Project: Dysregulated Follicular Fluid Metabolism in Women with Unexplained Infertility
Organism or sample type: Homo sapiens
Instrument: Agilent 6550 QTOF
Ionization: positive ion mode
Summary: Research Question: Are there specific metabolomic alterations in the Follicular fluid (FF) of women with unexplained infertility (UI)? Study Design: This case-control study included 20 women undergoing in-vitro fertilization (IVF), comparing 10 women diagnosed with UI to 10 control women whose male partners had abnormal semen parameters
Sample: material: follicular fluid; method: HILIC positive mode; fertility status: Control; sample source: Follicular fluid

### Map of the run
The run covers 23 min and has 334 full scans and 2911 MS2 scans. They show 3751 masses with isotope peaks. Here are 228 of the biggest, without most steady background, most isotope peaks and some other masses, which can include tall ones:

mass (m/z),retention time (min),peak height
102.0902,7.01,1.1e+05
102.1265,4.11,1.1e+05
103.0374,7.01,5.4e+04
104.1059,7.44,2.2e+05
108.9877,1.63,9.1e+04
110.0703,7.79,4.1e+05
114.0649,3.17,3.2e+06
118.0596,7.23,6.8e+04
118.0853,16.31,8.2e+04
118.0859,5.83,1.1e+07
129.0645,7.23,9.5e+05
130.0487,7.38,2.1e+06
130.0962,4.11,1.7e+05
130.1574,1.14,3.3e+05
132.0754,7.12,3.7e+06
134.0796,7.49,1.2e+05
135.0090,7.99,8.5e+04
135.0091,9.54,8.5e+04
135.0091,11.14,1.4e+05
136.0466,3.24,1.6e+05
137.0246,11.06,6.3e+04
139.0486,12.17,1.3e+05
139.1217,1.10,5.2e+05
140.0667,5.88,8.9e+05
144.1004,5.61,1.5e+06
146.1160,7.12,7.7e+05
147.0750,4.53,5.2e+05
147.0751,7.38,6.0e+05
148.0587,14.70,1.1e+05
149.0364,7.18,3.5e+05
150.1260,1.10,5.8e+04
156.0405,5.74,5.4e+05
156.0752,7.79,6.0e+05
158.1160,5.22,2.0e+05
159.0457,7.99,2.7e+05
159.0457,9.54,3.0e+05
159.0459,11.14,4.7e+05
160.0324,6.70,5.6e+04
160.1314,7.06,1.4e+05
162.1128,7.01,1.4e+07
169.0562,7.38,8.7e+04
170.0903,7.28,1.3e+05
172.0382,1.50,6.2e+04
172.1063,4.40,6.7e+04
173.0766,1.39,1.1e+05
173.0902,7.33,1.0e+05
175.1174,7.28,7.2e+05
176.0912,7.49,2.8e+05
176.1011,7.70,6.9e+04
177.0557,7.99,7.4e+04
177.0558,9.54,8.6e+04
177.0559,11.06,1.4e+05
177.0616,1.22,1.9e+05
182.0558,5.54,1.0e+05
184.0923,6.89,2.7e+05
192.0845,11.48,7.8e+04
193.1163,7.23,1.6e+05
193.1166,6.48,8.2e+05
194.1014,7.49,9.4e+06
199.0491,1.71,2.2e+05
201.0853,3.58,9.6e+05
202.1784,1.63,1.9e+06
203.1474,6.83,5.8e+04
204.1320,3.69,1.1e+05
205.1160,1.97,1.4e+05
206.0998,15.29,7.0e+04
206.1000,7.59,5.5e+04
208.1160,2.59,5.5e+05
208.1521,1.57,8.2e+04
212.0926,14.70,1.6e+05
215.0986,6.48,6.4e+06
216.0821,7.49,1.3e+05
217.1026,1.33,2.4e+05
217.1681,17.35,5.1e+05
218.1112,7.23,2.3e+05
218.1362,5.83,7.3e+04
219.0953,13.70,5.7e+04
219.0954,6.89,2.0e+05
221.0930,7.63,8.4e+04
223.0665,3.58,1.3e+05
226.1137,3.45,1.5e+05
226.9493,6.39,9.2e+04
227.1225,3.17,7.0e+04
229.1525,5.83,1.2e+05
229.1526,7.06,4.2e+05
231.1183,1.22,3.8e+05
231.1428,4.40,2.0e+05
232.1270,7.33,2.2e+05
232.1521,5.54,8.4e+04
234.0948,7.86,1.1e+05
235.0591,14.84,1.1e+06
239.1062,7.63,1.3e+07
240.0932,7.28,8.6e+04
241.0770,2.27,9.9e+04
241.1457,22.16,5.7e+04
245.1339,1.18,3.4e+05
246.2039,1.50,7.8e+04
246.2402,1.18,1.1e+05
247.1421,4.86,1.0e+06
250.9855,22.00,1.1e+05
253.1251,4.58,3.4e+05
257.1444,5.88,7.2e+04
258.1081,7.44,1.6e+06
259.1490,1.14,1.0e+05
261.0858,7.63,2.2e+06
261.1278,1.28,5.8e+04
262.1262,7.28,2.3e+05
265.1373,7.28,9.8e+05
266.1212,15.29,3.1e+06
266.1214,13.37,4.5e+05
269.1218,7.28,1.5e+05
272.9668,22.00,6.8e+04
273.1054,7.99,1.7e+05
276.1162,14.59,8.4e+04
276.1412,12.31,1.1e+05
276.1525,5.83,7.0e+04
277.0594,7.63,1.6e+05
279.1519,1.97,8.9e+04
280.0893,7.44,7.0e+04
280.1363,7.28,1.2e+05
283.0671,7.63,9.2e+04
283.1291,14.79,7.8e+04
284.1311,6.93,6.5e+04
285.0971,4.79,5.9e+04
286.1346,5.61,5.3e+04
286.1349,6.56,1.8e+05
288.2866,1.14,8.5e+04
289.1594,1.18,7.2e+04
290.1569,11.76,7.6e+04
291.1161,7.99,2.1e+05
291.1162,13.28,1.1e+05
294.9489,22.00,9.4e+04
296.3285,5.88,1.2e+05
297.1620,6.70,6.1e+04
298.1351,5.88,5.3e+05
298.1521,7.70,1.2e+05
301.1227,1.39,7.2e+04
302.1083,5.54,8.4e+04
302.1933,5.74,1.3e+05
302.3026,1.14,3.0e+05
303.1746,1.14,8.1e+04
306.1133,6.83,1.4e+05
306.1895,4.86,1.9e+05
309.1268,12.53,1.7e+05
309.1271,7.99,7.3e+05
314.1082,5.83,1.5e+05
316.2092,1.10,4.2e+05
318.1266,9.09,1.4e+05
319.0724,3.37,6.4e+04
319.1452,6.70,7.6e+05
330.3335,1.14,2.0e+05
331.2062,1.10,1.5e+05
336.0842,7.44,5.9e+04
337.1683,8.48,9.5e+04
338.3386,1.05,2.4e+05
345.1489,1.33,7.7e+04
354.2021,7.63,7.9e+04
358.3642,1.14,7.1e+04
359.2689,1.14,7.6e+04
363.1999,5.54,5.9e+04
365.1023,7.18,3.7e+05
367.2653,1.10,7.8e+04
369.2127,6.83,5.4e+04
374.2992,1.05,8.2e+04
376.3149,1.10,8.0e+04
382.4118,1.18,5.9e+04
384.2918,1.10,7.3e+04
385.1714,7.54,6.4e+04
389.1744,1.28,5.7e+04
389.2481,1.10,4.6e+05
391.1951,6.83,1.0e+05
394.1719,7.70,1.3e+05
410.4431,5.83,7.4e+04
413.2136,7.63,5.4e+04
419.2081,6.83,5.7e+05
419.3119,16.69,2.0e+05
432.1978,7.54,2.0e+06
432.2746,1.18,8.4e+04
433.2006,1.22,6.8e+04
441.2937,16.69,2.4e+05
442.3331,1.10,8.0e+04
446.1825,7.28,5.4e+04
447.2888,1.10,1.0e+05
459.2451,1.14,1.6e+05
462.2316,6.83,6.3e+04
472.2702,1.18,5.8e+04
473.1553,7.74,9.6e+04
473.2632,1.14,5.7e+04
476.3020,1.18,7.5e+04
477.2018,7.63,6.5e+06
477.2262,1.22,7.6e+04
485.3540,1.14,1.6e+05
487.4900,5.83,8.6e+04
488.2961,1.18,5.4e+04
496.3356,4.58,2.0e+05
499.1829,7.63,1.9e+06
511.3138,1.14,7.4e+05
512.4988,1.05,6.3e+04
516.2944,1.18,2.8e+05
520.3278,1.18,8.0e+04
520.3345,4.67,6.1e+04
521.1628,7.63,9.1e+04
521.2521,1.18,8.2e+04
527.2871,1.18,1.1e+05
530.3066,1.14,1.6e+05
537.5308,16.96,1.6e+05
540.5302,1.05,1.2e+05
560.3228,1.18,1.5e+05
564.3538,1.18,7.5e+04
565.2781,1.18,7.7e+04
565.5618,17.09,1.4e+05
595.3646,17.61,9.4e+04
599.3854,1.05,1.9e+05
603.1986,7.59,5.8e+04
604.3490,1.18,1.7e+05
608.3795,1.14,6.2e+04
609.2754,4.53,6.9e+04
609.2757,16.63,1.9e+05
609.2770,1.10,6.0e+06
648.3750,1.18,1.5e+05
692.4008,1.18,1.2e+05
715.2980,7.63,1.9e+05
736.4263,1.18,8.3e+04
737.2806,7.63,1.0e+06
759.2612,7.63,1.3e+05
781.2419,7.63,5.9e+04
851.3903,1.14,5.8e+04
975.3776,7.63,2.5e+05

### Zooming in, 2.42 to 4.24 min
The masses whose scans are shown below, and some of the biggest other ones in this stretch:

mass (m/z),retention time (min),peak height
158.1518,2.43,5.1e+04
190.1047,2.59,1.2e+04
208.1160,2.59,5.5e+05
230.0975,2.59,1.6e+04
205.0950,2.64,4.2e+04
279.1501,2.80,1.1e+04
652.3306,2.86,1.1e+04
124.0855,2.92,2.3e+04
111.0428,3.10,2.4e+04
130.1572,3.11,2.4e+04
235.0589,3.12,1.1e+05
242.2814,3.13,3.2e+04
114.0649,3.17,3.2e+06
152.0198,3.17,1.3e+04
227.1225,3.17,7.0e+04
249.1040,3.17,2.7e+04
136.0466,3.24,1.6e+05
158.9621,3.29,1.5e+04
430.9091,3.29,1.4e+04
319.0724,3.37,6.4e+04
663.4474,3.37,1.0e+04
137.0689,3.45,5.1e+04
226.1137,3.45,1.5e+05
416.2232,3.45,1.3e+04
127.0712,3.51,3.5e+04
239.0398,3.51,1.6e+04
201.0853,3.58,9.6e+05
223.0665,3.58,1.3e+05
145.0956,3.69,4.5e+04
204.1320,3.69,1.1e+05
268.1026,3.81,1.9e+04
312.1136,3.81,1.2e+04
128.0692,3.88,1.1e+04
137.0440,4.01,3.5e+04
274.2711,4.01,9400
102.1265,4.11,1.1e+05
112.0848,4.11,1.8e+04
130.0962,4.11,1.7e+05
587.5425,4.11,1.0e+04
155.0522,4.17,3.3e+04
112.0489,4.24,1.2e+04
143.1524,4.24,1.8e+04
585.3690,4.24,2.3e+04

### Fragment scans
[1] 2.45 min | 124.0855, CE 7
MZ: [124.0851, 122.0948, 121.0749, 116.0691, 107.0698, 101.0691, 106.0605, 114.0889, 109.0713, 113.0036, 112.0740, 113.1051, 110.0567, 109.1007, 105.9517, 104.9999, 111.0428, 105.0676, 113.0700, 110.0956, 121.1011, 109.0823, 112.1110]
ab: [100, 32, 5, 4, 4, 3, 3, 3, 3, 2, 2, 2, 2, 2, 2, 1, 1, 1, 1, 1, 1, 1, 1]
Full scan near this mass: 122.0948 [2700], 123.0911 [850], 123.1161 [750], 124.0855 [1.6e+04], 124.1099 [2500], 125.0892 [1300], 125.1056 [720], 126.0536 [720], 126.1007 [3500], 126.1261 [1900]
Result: Ion formula probably C6H10N3+. The call may need more than this one scan.

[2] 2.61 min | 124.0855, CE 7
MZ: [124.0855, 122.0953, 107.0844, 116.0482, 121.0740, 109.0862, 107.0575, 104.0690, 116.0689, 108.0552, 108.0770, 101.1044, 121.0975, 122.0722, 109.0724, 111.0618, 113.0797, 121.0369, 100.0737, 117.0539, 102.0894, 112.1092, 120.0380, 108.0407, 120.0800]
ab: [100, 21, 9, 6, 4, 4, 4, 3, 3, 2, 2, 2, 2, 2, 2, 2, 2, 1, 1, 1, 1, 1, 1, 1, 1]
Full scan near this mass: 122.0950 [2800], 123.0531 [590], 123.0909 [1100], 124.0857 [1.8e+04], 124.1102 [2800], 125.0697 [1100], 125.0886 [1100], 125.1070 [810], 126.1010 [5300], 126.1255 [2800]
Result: By mass alone: 107.0844 C8H11+.

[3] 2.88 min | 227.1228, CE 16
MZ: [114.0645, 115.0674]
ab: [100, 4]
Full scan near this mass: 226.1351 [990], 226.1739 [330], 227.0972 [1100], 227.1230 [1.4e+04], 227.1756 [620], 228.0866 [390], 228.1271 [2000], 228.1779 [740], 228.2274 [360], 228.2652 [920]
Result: Ion formula probably C8H15N6O2+. (p = 0.62)

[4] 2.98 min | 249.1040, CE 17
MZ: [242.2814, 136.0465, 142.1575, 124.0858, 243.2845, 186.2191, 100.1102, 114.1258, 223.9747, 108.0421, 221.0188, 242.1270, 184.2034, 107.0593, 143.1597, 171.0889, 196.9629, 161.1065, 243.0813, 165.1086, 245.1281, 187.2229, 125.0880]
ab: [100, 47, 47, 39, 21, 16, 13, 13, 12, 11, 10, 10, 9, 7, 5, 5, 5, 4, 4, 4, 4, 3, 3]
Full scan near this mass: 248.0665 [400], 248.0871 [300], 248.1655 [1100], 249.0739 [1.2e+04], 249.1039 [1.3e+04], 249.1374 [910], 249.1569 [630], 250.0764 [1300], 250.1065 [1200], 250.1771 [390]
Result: Peaks explained: 136.0465 C4H7N3NaO+, 124.0858 C6H10N3+. Ion formula probably C8H14N6NaO2+. Much of the strong signal is not assigned to this ion. The spectrum may be mixed.

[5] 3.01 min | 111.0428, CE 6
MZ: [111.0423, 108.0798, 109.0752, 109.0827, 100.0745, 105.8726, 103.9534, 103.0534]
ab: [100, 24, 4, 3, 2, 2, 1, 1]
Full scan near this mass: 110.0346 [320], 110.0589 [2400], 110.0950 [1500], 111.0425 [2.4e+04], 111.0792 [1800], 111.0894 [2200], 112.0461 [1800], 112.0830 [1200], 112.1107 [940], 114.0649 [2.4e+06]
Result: Unknown.

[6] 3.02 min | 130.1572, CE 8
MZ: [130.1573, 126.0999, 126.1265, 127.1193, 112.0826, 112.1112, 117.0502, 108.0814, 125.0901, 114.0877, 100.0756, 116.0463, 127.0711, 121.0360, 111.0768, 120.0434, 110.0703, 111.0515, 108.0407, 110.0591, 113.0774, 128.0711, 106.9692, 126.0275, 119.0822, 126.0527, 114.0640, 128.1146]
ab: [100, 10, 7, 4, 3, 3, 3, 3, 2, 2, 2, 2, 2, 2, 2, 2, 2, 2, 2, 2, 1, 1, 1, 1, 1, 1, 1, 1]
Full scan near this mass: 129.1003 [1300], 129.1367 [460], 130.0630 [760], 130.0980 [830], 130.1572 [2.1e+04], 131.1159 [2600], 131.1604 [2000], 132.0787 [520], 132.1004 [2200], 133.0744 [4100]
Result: Unassigned.

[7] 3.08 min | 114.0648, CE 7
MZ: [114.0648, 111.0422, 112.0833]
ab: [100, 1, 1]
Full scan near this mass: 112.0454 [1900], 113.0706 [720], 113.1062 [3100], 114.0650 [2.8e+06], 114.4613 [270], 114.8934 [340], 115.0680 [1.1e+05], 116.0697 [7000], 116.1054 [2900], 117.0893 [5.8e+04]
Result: Ion formula C4H8N3O+; adduct and structure open. Possibly formed in the source.

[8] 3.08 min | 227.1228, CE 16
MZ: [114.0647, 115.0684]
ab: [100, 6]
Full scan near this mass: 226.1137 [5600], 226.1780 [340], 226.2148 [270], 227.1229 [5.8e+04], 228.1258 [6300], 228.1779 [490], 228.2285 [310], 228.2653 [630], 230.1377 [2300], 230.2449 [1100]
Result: Comes out with scan 7, and together they fit one molecule, C4H7N3O, as [M+H]+ there and [2M+H]+ here. That would make the ion C8H15N6O2+.

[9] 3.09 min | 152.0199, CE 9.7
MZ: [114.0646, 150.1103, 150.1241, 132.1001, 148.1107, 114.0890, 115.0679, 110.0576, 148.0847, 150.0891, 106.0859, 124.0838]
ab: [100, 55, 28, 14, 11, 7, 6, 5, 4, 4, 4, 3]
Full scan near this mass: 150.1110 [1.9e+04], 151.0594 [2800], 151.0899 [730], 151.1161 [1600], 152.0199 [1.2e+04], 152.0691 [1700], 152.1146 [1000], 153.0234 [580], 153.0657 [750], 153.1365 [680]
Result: Elutes with scan 7, and the two masses fit one molecule, C4H7N3O, as [M+H]+ there and [M+K]+ here. Without that clue: No confident match or formula.

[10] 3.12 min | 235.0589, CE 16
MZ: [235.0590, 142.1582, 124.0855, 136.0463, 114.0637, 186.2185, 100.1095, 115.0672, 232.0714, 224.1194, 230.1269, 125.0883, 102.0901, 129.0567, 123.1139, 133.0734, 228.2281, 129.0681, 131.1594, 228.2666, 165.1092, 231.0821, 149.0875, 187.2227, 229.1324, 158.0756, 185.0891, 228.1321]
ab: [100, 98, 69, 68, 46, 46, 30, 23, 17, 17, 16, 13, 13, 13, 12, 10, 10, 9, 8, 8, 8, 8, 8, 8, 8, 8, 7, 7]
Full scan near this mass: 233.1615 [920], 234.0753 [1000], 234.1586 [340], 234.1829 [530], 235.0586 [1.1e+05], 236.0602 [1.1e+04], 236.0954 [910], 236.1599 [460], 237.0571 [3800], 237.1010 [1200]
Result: By mass alone: 129.0681 C10H9+, 124.0855 C6H10N3+.

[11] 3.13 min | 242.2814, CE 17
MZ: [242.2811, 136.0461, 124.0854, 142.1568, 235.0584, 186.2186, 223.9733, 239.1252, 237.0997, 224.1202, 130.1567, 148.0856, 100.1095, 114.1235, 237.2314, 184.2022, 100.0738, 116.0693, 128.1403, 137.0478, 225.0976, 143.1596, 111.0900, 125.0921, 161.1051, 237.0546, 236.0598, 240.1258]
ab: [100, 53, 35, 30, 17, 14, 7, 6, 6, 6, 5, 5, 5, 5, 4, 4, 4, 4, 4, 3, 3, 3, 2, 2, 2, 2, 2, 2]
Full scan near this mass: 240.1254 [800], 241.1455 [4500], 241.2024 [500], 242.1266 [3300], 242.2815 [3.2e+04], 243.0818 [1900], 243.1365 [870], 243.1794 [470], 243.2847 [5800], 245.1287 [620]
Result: Mass differences fit C4H8 to 186.2186.

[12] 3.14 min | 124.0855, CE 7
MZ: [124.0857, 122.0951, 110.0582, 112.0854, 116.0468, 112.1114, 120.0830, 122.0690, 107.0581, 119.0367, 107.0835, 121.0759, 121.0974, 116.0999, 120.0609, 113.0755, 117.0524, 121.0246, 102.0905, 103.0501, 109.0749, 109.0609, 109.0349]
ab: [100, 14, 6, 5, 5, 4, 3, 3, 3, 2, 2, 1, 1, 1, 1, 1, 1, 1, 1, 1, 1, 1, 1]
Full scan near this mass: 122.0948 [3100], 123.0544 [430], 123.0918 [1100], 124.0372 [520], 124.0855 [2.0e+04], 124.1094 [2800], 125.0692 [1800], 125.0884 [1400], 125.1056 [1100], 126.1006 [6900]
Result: Mass differences fit NH3 to 107.0581.

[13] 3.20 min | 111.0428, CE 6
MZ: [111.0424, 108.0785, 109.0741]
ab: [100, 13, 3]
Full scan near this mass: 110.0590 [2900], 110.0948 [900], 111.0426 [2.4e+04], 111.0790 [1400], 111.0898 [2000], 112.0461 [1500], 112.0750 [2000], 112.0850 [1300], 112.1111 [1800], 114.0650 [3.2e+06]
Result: Ion formula probably C6H7O2+. Possibly formed in the source.

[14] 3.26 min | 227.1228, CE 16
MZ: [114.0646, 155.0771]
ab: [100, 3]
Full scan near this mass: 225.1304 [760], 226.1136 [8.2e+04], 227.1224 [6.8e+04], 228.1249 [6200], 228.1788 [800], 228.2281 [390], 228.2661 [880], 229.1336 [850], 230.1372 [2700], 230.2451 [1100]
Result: Comes out with scan 7, and the two masses fit one molecule, C4H7N3O, as [M+H]+ there and [2M+H]+ here. The ion is then C8H15N6O2+.

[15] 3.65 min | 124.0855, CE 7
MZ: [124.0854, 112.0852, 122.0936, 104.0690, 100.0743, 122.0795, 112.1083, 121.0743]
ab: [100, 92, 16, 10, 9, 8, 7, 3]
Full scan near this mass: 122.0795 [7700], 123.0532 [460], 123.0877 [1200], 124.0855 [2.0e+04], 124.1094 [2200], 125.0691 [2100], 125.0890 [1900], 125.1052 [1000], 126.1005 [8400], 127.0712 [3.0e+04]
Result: Ion formula probably C6H10N3+. The call may need more than this one scan. (p = 0.84).
Ranked candidates for C6H9N3 [M+H]+:
benzene-1,2,4-triamine, Nc1ccc(N)c(N)c1, p=0.09
benzene-1,3,5-triamine, Nc1cc(N)cc(N)c1, p=0.08
benzene-1,2,3-triamine, Nc1cccc(N)c1N, p=0.04
something else, p=0.79

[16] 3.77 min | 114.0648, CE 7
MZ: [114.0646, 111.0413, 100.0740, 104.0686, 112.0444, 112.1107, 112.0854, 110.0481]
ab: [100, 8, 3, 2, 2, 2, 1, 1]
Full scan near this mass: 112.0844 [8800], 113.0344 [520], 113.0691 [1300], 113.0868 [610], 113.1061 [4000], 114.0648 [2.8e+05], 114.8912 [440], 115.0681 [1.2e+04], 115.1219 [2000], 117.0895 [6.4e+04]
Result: No confident match or formula.

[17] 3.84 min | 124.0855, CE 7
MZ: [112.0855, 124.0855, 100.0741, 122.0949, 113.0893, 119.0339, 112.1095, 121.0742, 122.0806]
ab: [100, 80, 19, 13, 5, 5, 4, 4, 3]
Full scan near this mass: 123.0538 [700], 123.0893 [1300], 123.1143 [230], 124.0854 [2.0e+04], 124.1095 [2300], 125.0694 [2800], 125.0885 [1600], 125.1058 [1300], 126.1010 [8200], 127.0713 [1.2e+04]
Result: Candidate ion formulas, none certain: C6H10N3+ 0.25.

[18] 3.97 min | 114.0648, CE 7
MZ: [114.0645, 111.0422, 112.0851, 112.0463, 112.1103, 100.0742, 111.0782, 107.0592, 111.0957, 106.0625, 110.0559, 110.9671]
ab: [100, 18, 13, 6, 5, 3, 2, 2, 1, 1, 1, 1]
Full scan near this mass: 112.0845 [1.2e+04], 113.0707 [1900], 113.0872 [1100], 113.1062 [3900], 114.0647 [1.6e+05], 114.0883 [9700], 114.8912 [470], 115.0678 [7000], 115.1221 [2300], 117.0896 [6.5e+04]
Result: No confident match or formula.

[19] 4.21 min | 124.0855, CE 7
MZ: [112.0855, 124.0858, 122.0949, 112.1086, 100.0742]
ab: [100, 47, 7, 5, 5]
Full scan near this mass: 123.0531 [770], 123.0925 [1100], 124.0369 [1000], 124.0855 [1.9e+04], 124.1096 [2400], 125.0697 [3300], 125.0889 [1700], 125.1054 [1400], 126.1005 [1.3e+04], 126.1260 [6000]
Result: Candidate ion formulas, none certain: C6H10N3+ 0.13.

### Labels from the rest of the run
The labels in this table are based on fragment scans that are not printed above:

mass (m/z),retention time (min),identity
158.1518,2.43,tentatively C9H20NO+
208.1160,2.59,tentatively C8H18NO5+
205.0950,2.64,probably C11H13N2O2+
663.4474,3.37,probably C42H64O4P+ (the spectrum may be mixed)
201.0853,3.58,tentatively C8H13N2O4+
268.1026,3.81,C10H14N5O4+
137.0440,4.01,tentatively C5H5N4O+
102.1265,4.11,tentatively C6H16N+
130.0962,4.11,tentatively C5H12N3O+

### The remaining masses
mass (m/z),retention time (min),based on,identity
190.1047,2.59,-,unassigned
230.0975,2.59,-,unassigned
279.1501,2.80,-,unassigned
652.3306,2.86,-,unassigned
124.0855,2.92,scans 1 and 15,tentatively C6H10N3+
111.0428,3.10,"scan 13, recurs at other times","tentatively C6H7O2+ (perhaps background, or a peak's tail)"
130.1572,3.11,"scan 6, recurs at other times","unassigned (perhaps background, or a peak's tail)"
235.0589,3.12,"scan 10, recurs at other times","unassigned (perhaps background, or a peak's tail)"
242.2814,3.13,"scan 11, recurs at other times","unassigned (perhaps background, or a peak's tail)"
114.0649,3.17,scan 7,"probably C4H8N3O+, which with 136.0466, 152.0198, 227.1225 and 249.1040 fits [M+H]+ of C4H7N3O"
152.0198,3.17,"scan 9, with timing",probably [M+K]+ of the molecule that gives 114.0649 (C4H7N3O)
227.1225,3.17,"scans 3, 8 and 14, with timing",probably [2M+H]+ of the molecule that gives 114.0649 (C4H7N3O)
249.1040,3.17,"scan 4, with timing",probably [2M+Na]+ of the molecule that gives 114.0649 (C4H7N3O)
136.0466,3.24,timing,probably [M+Na]+ of the molecule that gives 114.0649 (C4H7N3O)
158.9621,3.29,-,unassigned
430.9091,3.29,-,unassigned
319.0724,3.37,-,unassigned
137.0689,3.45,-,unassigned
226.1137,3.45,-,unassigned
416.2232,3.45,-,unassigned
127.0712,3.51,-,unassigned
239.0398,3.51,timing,probably [M+K]+ of the molecule that gives 201.0853 (tentatively C8H12N2O4)
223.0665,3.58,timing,probably [M+Na]+ of the molecule that gives 201.0853 (tentatively C8H12N2O4)
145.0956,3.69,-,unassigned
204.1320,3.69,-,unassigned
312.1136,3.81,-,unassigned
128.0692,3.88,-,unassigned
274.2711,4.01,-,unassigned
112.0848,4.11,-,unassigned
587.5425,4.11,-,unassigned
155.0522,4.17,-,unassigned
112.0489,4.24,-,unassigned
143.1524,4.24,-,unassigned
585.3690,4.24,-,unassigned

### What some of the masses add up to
- At 3.17 min, 5 masses probably come from one molecule, C4H7N3O: 114.0649 [M+H]+, 136.0466 [M+Na]+, 152.0198 [M+K]+, 227.1225 [2M+H]+ and 249.1040 [2M+Na]+.
- At 3.58 min, 3 masses probably come from one molecule, C8H12N2O4: 201.0853 [M+H]+, 223.0665 [M+Na]+ and 239.0398 [M+K]+.